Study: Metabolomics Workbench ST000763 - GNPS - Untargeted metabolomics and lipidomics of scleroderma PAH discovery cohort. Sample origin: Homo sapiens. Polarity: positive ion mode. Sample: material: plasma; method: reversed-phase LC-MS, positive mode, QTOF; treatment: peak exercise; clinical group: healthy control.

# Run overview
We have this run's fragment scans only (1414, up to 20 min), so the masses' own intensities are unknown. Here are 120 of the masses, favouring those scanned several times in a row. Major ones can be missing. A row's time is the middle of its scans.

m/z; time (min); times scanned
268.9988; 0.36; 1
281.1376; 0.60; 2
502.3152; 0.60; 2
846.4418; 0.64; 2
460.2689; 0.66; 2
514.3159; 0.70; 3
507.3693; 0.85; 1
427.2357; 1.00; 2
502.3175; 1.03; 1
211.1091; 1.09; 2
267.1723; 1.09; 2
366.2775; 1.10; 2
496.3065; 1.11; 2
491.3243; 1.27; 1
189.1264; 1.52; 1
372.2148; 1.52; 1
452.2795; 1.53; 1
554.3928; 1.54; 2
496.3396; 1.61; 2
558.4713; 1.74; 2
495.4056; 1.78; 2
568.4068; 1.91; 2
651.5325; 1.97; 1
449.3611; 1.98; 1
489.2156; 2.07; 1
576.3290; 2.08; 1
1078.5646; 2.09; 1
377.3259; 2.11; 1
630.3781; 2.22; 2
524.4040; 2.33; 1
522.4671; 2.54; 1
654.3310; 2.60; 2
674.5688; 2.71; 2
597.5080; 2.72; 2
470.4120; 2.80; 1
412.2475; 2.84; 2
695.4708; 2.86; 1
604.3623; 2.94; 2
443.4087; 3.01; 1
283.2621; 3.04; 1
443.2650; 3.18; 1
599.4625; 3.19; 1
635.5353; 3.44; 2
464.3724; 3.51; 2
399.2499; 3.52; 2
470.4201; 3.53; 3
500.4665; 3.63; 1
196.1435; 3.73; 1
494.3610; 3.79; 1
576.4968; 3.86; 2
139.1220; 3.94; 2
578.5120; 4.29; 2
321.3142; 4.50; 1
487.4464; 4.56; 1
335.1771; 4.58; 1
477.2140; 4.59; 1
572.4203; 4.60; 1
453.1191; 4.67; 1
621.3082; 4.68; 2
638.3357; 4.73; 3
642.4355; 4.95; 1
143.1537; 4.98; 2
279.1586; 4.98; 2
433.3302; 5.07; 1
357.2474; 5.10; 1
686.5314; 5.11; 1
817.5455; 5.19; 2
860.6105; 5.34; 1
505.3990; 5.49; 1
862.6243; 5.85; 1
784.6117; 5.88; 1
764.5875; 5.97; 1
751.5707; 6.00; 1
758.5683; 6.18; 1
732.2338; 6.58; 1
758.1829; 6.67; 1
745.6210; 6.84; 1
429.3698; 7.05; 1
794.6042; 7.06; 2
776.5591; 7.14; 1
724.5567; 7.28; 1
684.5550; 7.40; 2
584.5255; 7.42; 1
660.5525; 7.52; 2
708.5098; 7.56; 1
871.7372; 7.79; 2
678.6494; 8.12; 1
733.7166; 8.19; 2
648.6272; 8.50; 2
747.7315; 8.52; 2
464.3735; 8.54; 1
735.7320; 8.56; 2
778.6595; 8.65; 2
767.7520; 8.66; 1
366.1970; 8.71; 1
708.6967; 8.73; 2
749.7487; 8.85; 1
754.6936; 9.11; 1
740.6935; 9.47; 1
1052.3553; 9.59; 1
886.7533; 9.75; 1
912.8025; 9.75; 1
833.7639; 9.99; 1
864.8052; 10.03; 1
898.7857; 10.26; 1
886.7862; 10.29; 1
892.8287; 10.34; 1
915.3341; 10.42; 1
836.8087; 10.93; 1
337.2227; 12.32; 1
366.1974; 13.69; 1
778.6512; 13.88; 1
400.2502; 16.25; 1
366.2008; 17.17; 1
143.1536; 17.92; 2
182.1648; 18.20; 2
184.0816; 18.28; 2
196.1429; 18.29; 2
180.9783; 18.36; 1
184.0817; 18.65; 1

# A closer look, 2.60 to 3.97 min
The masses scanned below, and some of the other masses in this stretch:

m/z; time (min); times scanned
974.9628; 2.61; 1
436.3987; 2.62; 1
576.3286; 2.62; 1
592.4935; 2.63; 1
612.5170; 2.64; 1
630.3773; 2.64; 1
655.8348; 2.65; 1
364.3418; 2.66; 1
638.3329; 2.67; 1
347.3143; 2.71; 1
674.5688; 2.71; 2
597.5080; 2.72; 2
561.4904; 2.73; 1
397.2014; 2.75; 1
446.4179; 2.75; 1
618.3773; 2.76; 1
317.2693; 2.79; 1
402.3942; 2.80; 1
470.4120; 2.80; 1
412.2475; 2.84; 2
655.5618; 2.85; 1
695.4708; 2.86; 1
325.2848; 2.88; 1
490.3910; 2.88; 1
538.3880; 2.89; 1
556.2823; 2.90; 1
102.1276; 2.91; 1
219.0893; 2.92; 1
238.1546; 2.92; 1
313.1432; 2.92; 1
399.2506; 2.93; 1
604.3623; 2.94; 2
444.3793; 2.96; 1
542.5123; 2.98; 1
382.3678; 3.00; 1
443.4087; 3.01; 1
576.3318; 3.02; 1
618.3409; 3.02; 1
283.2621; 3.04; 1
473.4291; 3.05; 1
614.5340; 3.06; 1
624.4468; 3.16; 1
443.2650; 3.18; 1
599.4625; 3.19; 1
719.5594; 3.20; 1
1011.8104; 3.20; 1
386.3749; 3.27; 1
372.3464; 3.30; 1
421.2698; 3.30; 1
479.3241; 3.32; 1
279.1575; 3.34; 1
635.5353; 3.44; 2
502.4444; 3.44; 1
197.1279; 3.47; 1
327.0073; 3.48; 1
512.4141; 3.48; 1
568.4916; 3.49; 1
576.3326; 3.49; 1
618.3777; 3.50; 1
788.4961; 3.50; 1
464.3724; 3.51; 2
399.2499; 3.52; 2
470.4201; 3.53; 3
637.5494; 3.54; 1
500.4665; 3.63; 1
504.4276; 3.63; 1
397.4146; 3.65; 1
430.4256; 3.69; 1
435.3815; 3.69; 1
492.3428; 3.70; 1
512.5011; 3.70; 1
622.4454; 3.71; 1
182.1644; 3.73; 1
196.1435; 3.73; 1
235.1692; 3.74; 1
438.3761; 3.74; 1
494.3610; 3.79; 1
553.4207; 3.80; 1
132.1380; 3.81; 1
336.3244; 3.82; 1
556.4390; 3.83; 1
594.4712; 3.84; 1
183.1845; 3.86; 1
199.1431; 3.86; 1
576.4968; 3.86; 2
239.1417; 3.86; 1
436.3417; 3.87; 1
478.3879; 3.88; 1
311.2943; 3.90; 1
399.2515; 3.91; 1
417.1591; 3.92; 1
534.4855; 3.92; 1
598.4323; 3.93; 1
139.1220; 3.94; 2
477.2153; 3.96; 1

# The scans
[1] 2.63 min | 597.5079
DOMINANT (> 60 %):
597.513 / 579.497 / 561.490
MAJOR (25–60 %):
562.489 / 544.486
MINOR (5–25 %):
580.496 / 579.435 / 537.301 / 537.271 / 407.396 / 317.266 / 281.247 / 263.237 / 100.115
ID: Best ion formula, uncertain: C36H69O6+. Estimated probability 0.77.
Peak assignments: m/z 597.513 C36H69O6+ (precursor); m/z 579.497 C36H67O5+ loss of H2O; m/z 561.490 C36H65O4+ loss of 2 H2O; m/z 544.486 C36H64O3+•; m/z 281.247 C18H33O2+; m/z 263.237 C18H31O+

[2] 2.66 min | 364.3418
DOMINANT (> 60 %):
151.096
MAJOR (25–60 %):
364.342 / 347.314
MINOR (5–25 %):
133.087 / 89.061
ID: Likely 2-[2-(2-tetradecoxyethoxy)ethoxy]ethanol, CCCCCCCCCCCCCCOCCOCCOCCO or a close isomer (C20H42O4, [M+NH4]+). Estimated probability 0.72. Class: Organooxygen compounds.
Peak assignments: m/z 364.342 C20H46NO4+ (precursor); m/z 347.314 C20H43O4+ loss of NH3; m/z 151.096 C6H15O4+

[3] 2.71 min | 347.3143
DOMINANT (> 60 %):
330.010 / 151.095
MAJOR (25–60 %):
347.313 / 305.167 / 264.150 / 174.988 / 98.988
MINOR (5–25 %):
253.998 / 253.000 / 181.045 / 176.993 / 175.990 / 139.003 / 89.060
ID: Appears at about the same time as scan 2, and together they fit one molecule, C20H42O4, as [M+NH4]+ there and [M+H]+ here. That would make the ion C20H43O4+.

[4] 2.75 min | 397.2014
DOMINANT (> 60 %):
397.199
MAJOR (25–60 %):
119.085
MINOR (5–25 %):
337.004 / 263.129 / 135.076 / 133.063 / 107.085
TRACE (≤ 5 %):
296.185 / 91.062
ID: Composition C24H29O5+; not identified further. Estimated probability 0.94.
Peak assignments: m/z 397.199 C24H29O5+ (precursor); m/z 263.129 C15H19O4+ loss of C9H10O; m/z 119.085 C9H11+; m/z 107.085 C8H11+
Chance of each structure for C24H30O6 [M+H-H2O]+: Dimethyldibenzylidene sorbitol, Cc1ccc(C2OC3COC(c4ccc(C)c(C)c4)OC3C(C(O)CO)O2)cc1C (21%); Cc1ccc(C)c(C2OC3COC(c4cc(C)ccc4C)OC3C(C(O)CO)O2)c1 (4%); something else (75%)

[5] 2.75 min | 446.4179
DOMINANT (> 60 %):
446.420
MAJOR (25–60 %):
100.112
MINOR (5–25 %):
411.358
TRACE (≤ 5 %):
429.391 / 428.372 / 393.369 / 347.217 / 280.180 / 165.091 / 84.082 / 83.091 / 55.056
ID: Small ions: 100.112 C6H14N+. Ranked ion formulas (unconfirmed): C26H56NO4+ 0.41. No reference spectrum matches.

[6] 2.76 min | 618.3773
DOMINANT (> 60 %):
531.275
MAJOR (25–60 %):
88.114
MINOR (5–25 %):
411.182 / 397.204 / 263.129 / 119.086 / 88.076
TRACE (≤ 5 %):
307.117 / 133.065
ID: Small ions: 119.086 C9H11+, 88.076 C4H10NO+. No formula scored well. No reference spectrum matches.

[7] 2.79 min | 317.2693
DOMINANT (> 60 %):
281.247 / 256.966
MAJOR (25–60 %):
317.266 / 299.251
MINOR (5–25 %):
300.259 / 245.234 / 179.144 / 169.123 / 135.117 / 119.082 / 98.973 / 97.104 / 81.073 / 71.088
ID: Tentatively 9,10-Dihydroxystearic acid, CCCCCCCCC(O)C(O)CCCCCCCC(=O)O or a related isomer (C18H36O4, [M+H]+).

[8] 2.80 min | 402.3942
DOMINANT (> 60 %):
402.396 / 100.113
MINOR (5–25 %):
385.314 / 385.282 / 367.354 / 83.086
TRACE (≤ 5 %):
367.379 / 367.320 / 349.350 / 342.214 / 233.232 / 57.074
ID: Composition C24H52NO3+; not identified further. This scan alone may not settle the call. Estimated probability 0.96.
Peak assignments: m/z 402.396 C24H52NO3+ (precursor); m/z 100.113 C6H14N+; m/z 83.086 C6H11+

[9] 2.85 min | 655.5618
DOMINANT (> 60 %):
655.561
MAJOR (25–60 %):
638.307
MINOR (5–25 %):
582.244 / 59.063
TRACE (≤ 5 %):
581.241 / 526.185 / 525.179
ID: Best ion formula, uncertain: C38H75N2O6+. Another ion of the same compound would help confirm this.

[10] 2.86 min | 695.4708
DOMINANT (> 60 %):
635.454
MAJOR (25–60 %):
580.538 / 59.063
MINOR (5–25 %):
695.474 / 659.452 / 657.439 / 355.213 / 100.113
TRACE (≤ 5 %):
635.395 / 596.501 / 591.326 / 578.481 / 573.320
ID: Losses from the precursor: C2H4O2 to 635.454. Small ions: 100.113 C6H14N+. No formula scored well. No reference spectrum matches.

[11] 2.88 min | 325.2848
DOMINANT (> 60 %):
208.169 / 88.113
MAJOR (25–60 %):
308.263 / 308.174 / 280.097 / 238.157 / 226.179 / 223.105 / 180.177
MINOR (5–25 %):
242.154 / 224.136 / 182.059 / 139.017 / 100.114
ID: Small ions: 88.113 C5H14N+. No formula scored well. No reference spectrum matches.

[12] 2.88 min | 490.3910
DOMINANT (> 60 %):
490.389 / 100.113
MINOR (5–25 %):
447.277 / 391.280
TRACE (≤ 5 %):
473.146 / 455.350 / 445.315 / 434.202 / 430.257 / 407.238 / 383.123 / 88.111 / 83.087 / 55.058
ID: Ion C30H52NO4+, likely [M+H]+ of C30H51NO4; structure open. Estimated probability 0.71. Class: Steroids and steroid derivatives. This scan alone may not settle the call.
Peak assignments: m/z 490.389 C30H52NO4+ (precursor); m/z 455.350 C30H47O3+ loss of H2O + NH3; m/z 100.113 C6H14N+

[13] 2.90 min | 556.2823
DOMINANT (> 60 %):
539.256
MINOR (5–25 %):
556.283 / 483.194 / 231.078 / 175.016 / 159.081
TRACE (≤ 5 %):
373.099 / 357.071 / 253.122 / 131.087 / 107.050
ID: Losses from the precursor: NH3 to 539.256. Ranked ion formulas (unconfirmed): C31H43NO6P+ 0.08. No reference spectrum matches.

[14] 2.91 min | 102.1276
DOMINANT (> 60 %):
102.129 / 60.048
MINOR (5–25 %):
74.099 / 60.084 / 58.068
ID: Best ion formula, uncertain: C6H16N+.

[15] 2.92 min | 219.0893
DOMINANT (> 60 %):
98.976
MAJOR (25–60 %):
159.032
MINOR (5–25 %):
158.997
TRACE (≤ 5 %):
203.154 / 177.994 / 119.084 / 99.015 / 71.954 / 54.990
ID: Reads as metal adduct ion. Estimated probability 0.71.

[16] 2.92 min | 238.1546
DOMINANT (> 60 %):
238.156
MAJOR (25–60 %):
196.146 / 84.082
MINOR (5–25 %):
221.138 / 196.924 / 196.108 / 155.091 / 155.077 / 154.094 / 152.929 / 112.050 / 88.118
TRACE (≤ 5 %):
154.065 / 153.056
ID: Best ion formula, uncertain: C12H20N3O2+. This scan alone may not settle the call.

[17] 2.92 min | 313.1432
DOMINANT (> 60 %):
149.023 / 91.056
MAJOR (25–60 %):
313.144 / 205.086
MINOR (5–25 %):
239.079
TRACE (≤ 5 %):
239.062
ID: Likely Benzyl butyl phthalate, CCCCOC(=O)c1ccccc1C(=O)OCc1ccccc1 or a close isomer (C19H20O4, [M+H]+). Estimated probability 0.81. Class: Benzene and substituted derivatives.
Peak assignments: m/z 313.144 C19H21O4+ (precursor); m/z 205.086 C12H13O3+ loss of C7H8O; m/z 149.023 C8H5O3+ loss of C11H16O; m/z 91.056 C7H7+
Chance of each structure for C19H20O4 [M+H]+: Benzyl butyl phthalate, CCCCOC(=O)c1ccccc1C(=O)OCc1ccccc1 (45%); something else (55%)

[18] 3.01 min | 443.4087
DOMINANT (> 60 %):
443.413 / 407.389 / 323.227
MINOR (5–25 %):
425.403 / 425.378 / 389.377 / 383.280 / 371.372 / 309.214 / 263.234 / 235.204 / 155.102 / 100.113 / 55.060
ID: Best ion formula, uncertain: C27H55O4+.

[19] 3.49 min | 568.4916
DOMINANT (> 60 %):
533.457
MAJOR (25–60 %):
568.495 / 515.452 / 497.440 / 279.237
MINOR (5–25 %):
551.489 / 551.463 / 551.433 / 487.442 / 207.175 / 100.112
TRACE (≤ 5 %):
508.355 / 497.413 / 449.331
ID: Composition C34H66NO5+; not identified further. Estimated probability 0.97.
Peak assignments: m/z 568.495 C34H66NO5+ (precursor); m/z 533.457 C34H61O4+ loss of H2O + NH3; m/z 497.440 C34H57O2+; m/z 487.442 C32H57NO2+•; m/z 207.175 C14H23O+

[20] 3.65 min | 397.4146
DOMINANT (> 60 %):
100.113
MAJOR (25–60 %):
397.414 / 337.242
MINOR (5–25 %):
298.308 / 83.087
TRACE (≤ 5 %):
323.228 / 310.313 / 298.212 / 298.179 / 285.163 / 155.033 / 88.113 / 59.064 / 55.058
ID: Composition C25H53N2O+; not identified further. Estimated probability 0.94.
Peak assignments: m/z 397.414 C25H53N2O+ (precursor); m/z 100.113 C6H14N+; m/z 83.087 C6H11+
Chance of each structure for C25H52N2O [M+H]+: CCCCCCCCCCCCCCCCCCC(=O)NCCCCCCN (in silico) (14%); something else (86%)

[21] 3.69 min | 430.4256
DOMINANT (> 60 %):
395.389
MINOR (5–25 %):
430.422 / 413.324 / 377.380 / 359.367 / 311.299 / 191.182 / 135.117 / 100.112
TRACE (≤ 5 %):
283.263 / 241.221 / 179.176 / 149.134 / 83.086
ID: Ion C26H56NO3+, likely [M+NH4]+ of C26H52O3; structure open. Estimated probability 0.95.
Peak assignments: m/z 430.422 C26H56NO3+ (precursor); m/z 395.389 C26H51O2+ loss of H2O + NH3; m/z 377.380 C26H49O+ loss of 2 H2O + NH3; m/z 359.367 C26H47+; m/z 149.134 C11H17+; m/z 135.117 C10H15+
Chance of each structure for C26H52O3 [M+NH4]+: 16-hydroxyhexacosanoic acid, CCCCCCCCCCC(O)CCCCCCCCCCCCCCC(=O)O (5%); 17-hydroxyhexacosanoic acid, CCCCCCCCCC(O)CCCCCCCCCCCCCCCC(=O)O (4%); 15-hydroxyhexacosanoic acid, CCCCCCCCCCCC(O)CCCCCCCCCCCCCC(=O)O (4%); 14-hydroxyhexacosanoic acid, CCCCCCCCCCCCC(O)CCCCCCCCCCCCC(=O)O (4%); 20-hydroxyhexacosanoic acid, CCCCCCC(O)CCCCCCCCCCCCCCCCCCC(=O)O (4%); something else (79%)

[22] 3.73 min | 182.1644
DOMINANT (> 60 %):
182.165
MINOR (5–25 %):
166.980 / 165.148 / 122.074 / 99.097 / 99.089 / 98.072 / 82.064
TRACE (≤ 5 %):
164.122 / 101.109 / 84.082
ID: Composition C10H20N3+; not identified further. This scan alone may not settle the call.

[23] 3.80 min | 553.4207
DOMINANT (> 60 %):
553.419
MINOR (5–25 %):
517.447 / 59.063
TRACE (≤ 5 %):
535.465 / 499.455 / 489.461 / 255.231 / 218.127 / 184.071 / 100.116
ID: Best ion formula, uncertain: C31H57N2O6+. Another ion of the same compound would help confirm this.

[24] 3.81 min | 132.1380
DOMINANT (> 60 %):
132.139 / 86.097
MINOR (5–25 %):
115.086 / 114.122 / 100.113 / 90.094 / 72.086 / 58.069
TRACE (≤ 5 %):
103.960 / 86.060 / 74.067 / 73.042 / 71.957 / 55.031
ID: Best ion formula, uncertain: C7H18NO+. The call may need more than this one scan. Estimated probability 0.82.
Peak assignments: m/z 132.139 C7H18NO+ (precursor); m/z 100.113 C6H14N+ loss of CH4O; m/z 86.097 C5H12N+ loss of C2H6O

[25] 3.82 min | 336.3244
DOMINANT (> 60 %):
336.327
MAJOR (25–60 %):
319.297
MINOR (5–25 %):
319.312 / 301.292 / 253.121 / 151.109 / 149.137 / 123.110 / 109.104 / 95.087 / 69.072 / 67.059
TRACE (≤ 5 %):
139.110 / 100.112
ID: Composition C22H42NO+; not identified further. This scan alone may not settle the call.

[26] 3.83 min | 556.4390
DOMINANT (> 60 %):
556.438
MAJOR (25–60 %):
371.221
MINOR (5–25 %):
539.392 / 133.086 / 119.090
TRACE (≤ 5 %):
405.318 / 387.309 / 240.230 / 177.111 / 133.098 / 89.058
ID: Best ion formula, uncertain: C28H62NO9+. This scan alone may not settle the call.

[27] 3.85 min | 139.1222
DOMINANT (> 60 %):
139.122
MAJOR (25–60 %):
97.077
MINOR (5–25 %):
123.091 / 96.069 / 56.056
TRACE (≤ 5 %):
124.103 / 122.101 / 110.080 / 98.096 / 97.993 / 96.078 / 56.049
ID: Ranked ion formulas (unconfirmed): C8H15N2+ 0.37. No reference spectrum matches.

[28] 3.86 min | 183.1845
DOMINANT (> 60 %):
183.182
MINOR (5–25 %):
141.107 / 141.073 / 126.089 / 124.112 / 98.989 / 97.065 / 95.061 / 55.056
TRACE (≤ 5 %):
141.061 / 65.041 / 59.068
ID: Losses from the precursor: C3H9N to 124.112. Small ions: 124.112 C8H14N+. No formula scored well. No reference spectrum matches.

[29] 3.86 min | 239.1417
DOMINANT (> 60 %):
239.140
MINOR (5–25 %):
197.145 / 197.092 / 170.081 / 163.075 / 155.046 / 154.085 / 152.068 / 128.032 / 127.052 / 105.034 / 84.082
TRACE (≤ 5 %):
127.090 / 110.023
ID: Small ions: 84.082 C5H10N+. Commonly read as 84.082 (lysine or pipecolate immonium), though other structures fit. No formula scored well. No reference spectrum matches.

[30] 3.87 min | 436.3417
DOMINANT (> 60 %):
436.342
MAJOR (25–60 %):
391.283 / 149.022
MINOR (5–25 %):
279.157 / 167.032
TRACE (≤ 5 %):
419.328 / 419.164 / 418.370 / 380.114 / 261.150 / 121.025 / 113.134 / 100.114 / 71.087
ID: Best ion formula, uncertain: C26H46NO4+. Another ion of the same compound would help confirm this. Estimated probability 0.56.
Peak assignments: m/z 436.342 C26H46NO4+ (precursor); m/z 391.283 C24H39O4+ loss of C2H7N; m/z 149.022 C8H5O3+

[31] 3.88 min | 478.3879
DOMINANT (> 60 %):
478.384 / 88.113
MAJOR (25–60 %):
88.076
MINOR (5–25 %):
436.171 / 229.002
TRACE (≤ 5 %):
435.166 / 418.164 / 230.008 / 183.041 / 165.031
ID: Small ions: 88.113 C5H14N+, 88.076 C4H10NO+. No formula scored well. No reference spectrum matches.

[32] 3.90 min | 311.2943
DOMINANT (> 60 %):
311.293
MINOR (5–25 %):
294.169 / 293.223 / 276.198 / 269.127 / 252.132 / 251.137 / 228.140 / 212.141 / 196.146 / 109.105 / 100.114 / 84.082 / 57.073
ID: No formula scored well. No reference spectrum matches.

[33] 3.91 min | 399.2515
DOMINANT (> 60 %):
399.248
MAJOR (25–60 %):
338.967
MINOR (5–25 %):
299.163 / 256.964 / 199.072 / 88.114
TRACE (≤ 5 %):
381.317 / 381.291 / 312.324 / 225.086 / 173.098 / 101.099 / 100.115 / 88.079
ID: Best ion formula, uncertain: C18H40O7P+.

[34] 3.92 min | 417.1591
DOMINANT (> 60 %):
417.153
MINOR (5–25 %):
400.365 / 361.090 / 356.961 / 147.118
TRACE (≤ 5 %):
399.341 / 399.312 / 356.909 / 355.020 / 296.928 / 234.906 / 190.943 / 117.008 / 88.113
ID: Small ions: 147.118 C11H15+, 88.113 C5H14N+. No formula scored well. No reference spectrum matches.

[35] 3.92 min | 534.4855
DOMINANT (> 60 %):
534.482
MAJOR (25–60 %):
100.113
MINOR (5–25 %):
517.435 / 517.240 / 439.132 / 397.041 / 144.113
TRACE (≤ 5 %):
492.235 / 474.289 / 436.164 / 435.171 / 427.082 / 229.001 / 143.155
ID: Small ions: 143.155 C8H19N2+, 100.113 C6H14N+. No formula scored well. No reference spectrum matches.

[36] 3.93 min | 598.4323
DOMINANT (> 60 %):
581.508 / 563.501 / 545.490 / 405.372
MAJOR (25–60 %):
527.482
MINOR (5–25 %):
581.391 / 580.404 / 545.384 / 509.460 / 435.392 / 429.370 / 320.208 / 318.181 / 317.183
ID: Composition C33H60NO8+; not identified further. This scan alone may not settle the call.

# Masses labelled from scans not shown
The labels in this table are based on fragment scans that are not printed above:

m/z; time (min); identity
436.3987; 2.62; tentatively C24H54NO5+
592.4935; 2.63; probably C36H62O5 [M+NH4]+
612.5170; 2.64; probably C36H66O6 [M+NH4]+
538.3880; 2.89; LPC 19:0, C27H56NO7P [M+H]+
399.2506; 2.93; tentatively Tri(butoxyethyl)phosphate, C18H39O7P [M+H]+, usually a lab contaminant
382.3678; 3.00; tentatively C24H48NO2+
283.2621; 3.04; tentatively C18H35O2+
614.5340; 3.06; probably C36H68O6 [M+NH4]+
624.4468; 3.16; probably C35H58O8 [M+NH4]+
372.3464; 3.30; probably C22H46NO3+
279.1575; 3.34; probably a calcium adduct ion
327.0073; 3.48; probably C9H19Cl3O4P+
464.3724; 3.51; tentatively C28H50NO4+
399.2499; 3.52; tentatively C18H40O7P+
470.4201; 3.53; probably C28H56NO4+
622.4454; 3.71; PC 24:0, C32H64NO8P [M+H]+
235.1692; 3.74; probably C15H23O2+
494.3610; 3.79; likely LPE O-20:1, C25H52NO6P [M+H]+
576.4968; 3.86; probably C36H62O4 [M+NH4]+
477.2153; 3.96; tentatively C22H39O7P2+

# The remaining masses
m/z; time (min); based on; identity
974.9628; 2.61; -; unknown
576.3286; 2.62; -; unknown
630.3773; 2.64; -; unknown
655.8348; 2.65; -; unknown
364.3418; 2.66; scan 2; likely 2-[2-(2-tetradecoxyethoxy)ethoxy]ethanol or an isomer, C20H42O4 [M+NH4]+, usually a lab contaminant
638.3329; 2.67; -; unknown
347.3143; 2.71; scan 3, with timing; probably [M+H]+ of the molecule that gives 364.3418 (likely 2-[2-(2-tetradecoxyethoxy)ethoxy]ethanol or an isomer), usually a lab contaminant
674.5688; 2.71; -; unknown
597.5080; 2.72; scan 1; tentatively C36H69O6+
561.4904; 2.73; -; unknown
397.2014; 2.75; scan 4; C24H29O5+
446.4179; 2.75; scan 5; unknown
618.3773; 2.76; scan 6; unknown
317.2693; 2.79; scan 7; tentatively 9,10-Dihydroxystearic acid or an isomer, C18H36O4 [M+H]+
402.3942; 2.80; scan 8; probably C24H52NO3+
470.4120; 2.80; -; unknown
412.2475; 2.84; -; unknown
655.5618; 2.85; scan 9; tentatively C38H75N2O6+
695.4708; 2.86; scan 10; unknown
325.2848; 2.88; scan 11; unknown
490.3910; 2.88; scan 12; probably C30H51NO4 [M+H]+
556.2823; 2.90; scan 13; unknown
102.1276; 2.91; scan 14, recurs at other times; tentatively C6H16N+ (perhaps background, or a peak's tail)
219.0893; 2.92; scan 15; probably a metal adduct ion
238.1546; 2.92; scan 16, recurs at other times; tentatively C12H20N3O2+ (perhaps background, or a peak's tail)
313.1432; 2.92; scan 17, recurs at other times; likely Benzyl butyl phthalate or an isomer, C19H20O4 [M+H]+, usually a lab contaminant (perhaps background, or a peak's tail)
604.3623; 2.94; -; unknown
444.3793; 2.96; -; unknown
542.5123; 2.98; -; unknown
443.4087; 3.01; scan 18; tentatively C27H55O4+
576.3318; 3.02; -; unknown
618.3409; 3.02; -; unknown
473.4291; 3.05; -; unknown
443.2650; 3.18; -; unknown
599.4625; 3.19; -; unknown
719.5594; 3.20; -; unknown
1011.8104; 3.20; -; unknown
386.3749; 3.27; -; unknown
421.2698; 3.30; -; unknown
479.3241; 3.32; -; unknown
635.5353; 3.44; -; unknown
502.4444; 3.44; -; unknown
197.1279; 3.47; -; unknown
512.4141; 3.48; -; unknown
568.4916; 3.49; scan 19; C34H66NO5+
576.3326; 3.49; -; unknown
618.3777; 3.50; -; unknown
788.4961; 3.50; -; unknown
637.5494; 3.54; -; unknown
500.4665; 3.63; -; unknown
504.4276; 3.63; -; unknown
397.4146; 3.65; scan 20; C25H53N2O+
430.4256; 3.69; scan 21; probably C26H52O3 [M+NH4]+
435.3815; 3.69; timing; probably [M+Na]+ of the molecule that gives 430.4256 (C26H52O3)
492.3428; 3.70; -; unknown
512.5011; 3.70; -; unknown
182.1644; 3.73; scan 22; probably C10H20N3+
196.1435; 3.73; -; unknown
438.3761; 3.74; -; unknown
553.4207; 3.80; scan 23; tentatively C31H57N2O6+
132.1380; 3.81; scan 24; tentatively C7H18NO+
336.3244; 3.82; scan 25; probably C22H42NO+
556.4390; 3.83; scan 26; tentatively C28H62NO9+
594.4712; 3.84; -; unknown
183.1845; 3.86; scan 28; unknown
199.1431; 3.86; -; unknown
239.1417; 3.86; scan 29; unknown
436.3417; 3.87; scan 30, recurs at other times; tentatively C26H46NO4+ (perhaps background, or a peak's tail)
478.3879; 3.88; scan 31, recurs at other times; unknown (perhaps background, or a peak's tail)
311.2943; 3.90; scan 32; unknown
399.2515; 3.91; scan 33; tentatively C18H40O7P+
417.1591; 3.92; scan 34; unknown
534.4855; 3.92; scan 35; unknown
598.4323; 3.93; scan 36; probably C33H60NO8+
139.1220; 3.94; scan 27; unknown

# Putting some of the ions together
- At 2.66 min, 2 masses probably come from one molecule, likely 2-[2-(2-tetradecoxyethoxy)ethoxy]ethanol or an isomer (C20H42O4), usually a lab contaminant: 364.3418 [M+NH4]+ and 347.3143 [M+H]+.
- At 3.69 min, 2 masses probably come from one molecule, C26H52O3: 430.4256 [M+NH4]+ and 435.3815 [M+Na]+.